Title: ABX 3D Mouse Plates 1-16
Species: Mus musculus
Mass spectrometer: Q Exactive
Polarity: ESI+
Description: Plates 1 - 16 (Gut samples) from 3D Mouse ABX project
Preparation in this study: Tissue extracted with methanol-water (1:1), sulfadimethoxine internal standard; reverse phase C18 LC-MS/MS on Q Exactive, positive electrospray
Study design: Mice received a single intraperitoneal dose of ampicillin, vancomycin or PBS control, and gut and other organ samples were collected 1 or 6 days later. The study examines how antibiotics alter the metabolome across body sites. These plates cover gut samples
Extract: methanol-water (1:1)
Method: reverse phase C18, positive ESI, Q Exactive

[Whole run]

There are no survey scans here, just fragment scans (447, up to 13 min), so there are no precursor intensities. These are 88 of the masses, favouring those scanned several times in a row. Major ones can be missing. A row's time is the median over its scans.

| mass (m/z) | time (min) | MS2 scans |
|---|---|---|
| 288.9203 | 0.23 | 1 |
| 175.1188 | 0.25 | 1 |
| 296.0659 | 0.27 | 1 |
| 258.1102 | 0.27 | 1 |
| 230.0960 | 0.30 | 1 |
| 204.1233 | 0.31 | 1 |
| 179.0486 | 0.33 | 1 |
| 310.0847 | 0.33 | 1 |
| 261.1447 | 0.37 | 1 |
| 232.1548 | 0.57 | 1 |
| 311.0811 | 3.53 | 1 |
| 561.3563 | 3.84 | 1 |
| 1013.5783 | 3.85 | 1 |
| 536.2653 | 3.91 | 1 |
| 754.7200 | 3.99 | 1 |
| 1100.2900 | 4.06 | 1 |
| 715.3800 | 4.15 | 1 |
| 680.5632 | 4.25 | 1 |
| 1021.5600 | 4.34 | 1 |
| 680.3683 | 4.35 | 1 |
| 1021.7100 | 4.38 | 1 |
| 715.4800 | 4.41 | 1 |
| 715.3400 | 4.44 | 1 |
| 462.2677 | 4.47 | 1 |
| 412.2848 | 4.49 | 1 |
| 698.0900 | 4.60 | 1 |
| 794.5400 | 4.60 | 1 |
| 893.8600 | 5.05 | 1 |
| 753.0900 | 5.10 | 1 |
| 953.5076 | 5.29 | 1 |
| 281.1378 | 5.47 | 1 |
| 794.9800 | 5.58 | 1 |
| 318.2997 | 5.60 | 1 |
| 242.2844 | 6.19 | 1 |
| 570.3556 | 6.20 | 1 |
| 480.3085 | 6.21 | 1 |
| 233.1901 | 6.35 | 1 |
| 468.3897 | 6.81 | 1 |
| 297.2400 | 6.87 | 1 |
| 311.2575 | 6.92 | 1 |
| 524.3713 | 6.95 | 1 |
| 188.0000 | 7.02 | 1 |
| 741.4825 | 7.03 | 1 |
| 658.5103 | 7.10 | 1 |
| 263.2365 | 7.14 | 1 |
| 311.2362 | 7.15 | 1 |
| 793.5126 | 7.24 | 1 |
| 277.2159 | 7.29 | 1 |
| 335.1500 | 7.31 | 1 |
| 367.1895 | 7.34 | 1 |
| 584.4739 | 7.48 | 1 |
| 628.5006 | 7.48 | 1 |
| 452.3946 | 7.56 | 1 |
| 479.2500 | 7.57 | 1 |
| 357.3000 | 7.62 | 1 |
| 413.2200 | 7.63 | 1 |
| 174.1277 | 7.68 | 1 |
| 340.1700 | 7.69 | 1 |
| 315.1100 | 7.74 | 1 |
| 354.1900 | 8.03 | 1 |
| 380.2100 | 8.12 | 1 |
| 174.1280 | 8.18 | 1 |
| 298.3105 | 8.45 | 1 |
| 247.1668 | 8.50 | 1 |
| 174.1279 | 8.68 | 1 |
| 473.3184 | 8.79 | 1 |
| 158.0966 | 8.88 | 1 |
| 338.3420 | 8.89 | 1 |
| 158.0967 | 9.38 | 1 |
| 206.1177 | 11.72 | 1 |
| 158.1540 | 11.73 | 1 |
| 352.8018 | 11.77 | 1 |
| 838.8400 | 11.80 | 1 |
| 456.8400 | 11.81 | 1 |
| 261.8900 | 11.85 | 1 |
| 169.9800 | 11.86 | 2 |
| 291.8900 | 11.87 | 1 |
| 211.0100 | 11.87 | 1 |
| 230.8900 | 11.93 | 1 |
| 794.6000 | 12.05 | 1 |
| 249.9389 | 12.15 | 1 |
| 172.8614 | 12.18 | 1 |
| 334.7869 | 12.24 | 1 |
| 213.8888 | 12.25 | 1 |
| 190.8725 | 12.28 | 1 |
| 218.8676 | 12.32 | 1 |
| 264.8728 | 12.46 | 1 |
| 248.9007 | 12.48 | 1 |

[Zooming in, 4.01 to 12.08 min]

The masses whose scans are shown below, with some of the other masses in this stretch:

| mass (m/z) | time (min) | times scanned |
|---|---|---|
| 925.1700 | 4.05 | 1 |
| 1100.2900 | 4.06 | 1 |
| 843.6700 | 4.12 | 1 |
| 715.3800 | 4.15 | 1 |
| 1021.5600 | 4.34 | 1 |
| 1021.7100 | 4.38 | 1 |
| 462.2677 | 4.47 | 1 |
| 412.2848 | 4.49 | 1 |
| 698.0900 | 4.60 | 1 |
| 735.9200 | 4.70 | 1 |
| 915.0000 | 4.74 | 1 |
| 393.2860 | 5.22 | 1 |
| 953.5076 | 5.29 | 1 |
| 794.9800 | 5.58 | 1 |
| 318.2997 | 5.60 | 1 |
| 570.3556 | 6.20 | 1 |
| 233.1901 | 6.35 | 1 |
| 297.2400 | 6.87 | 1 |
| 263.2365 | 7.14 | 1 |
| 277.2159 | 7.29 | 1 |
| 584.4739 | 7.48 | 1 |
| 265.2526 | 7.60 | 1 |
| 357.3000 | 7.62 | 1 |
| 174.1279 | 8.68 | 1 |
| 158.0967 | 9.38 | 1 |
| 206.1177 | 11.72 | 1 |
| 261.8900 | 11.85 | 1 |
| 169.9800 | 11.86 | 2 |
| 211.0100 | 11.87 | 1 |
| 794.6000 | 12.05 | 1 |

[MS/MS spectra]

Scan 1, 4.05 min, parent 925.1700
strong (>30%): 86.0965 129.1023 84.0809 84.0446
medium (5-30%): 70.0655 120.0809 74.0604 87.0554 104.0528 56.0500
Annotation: Small ions: 129.1023 C6H13N2O+, 120.0809 C8H10N+, 87.0554 C3H7N2O+, 86.0965 C5H12N+, 84.0809 C5H10N+, 84.0446 C4H6NO+, 74.0604 C3H8NO+, 70.0655 C4H8N+, 56.0500 C3H6N+. Commonly read as 120.0809 (phenylalanine immonium), 86.0965 (leucine or isoleucine immonium), 84.0809 (lysine or pipecolate immonium), though other structures fit.

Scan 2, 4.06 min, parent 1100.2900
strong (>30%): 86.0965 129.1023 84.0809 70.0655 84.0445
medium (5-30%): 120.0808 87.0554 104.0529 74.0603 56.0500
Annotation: Small ions: 129.1023 C6H13N2O+, 120.0808 C8H10N+, 87.0554 C3H7N2O+, 86.0965 C5H12N+, 84.0809 C5H10N+, 84.0445 C4H6NO+, 74.0603 C3H8NO+, 70.0655 C4H8N+, 56.0500 C3H6N+. Commonly read as 120.0808 (phenylalanine immonium), 86.0965 (leucine or isoleucine immonium), 84.0809 (lysine or pipecolate immonium), though other structures fit.

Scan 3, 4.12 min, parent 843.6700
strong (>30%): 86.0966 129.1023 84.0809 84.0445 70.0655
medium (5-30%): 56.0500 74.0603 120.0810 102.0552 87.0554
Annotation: Small ions: 129.1023 C6H13N2O+, 120.0810 C8H10N+, 102.0552 C4H8NO2+, 87.0554 C3H7N2O+, 86.0966 C5H12N+, 84.0809 C5H10N+, 84.0445 C4H6NO+, 74.0603 C3H8NO+, 70.0655 C4H8N+, 56.0500 C3H6N+. Commonly read as 120.0810 (phenylalanine immonium), 86.0966 (leucine or isoleucine immonium), 84.0809 (lysine or pipecolate immonium), though other structures fit.

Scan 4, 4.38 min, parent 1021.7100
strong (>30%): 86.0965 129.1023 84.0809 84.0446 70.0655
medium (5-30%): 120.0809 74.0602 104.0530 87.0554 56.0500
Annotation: Small ions: 129.1023 C6H13N2O+, 120.0809 C8H10N+, 87.0554 C3H7N2O+, 86.0965 C5H12N+, 84.0809 C5H10N+, 84.0446 C4H6NO+, 74.0602 C3H8NO+, 70.0655 C4H8N+, 56.0500 C3H6N+. Commonly read as 120.0809 (phenylalanine immonium), 86.0965 (leucine or isoleucine immonium), 84.0809 (lysine or pipecolate immonium), though other structures fit.

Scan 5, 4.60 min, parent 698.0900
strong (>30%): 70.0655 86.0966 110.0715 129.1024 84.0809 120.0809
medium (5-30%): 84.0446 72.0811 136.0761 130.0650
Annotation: Small ions: 136.0761 C8H10NO+, 130.0650 C9H8N+, 129.1024 C6H13N2O+, 120.0809 C8H10N+, 110.0715 C5H8N3+, 86.0966 C5H12N+, 84.0809 C5H10N+, 84.0446 C4H6NO+, 72.0811 C4H10N+, 70.0655 C4H8N+. Commonly read as 136.0761 (tyrosine immonium), 120.0809 (phenylalanine immonium), 110.0715 (histidine immonium), though other structures fit.

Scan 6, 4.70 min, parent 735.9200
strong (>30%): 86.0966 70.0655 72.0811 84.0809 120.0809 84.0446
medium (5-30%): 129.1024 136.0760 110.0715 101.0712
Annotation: Small ions: 136.0760 C8H10NO+, 129.1024 C6H13N2O+, 120.0809 C8H10N+, 110.0715 C5H8N3+, 101.0712 C4H9N2O+, 86.0966 C5H12N+, 84.0809 C5H10N+, 84.0446 C4H6NO+, 72.0811 C4H10N+, 70.0655 C4H8N+. Commonly read as 136.0760 (tyrosine immonium), 120.0809 (phenylalanine immonium), 110.0715 (histidine immonium), though other structures fit.

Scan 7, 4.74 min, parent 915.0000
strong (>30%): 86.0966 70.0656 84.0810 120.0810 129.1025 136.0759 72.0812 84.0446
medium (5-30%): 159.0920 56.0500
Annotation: Small ions: 159.0920 C10H11N2+, 136.0759 C8H10NO+, 129.1025 C6H13N2O+, 120.0810 C8H10N+, 86.0966 C5H12N+, 84.0810 C5H10N+, 84.0446 C4H6NO+, 72.0812 C4H10N+, 70.0656 C4H8N+, 56.0500 C3H6N+. Commonly read as 159.0920 (tryptophan immonium), 136.0759 (tyrosine immonium), 120.0810 (phenylalanine immonium), though other structures fit.

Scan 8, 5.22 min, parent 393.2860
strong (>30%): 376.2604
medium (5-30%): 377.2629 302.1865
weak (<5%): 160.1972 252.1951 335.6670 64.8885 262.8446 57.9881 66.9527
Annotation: Tentatively CC(C)(C)C(=O)Nc1cc(NC(=O)C(C)(C)C)cc(NC(=O)C(C)(C)C)c1 (C21H33N3O3, [M+NH4]+).
Structure candidates for C21H33N3O3 [M+NH4]+, most likely first:
- CC(C)(C)C(=O)Nc1cc(NC(=O)C(C)(C)C)cc(NC(=O)C(C)(C)C)c1, p=0.64
- N-[3,5-bis(2-methylbutanoylamino)phenyl]-2-methylbutanamide, CCC(C)C(=O)Nc1cc(NC(=O)C(C)CC)cc(NC(=O)C(C)CC)c1, p=0.05
- something else, p=0.31
Assigned peaks:
- 376.2604 = C21H34N3O3+ (NH3 lost)

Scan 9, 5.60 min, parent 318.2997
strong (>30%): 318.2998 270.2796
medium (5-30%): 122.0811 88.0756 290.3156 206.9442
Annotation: Ion formula probably C18H40NO3+.
Assigned peaks:
- 88.0756 = C4H10NO+
- 122.0811 = C4H12NO3+
- 270.2796 = C17H36NO+ (CH4O2 lost)
- 318.2998 = C18H40NO3+ (precursor)

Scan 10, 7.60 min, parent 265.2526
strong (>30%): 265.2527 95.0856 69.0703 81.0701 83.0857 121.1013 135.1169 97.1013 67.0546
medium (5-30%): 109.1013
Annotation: The ion is C18H33O+.
Assigned peaks:
- 67.0546 = C5H7+
- 69.0703 = C5H9+
- 81.0701 = C6H9+
- 83.0857 = C6H11+
- 95.0856 = C7H11+
- 97.1013 = C7H13+
- 109.1013 = C8H13+
- 121.1013 = C9H13+
- 135.1169 = C10H15+
- 265.2527 = C18H33O+ (precursor)

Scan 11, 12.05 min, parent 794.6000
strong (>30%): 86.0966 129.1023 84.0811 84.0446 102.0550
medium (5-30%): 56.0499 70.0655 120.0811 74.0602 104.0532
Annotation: Small ions: 129.1023 C6H13N2O+, 120.0811 C8H10N+, 102.0550 C4H8NO2+, 86.0966 C5H12N+, 84.0811 C5H10N+, 84.0446 C4H6NO+, 74.0602 C3H8NO+, 70.0655 C4H8N+, 56.0499 C3H6N+. Commonly read as 86.0966 (leucine or isoleucine immonium), 84.0811 (lysine or pipecolate immonium), 84.0446 (glutamate or glutamine fragment), though other structures fit.

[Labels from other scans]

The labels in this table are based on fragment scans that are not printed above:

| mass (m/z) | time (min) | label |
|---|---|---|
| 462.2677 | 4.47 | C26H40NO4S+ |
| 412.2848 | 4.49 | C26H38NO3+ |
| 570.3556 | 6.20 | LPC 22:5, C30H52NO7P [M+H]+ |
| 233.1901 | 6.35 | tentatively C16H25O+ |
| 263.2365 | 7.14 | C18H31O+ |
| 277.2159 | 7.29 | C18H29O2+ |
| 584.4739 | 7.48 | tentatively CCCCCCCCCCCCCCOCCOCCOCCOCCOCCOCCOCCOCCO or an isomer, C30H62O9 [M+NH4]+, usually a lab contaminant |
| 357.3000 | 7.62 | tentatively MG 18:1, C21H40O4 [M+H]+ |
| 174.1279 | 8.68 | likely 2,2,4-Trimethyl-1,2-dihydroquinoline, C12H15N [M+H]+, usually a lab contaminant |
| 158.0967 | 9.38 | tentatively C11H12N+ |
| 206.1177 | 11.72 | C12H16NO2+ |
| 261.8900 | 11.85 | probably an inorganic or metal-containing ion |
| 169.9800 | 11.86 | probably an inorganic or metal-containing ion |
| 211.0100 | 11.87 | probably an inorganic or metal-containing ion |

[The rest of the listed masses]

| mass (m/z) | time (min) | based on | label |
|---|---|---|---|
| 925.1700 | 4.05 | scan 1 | not assigned |
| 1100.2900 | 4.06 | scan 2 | not assigned |
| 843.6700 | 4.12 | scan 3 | not assigned |
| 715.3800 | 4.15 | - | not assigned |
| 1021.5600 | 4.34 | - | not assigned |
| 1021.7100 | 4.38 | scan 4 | not assigned |
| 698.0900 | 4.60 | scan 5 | not assigned |
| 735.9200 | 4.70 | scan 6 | not assigned |
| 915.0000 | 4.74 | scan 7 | not assigned |
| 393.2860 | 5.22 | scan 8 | tentatively CC(C)(C)C(=O)Nc1cc(NC(=O)C(C)(C)C)cc(NC(=O)C(C)(C)C)c1, C21H33N3O3 [M+NH4]+, usually a lab contaminant |
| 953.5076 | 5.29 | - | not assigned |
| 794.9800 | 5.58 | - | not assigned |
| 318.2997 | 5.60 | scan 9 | tentatively C18H40NO3+ |
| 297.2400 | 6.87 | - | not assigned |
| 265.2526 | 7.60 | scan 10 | C18H33O+ |
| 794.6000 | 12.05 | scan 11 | not assigned |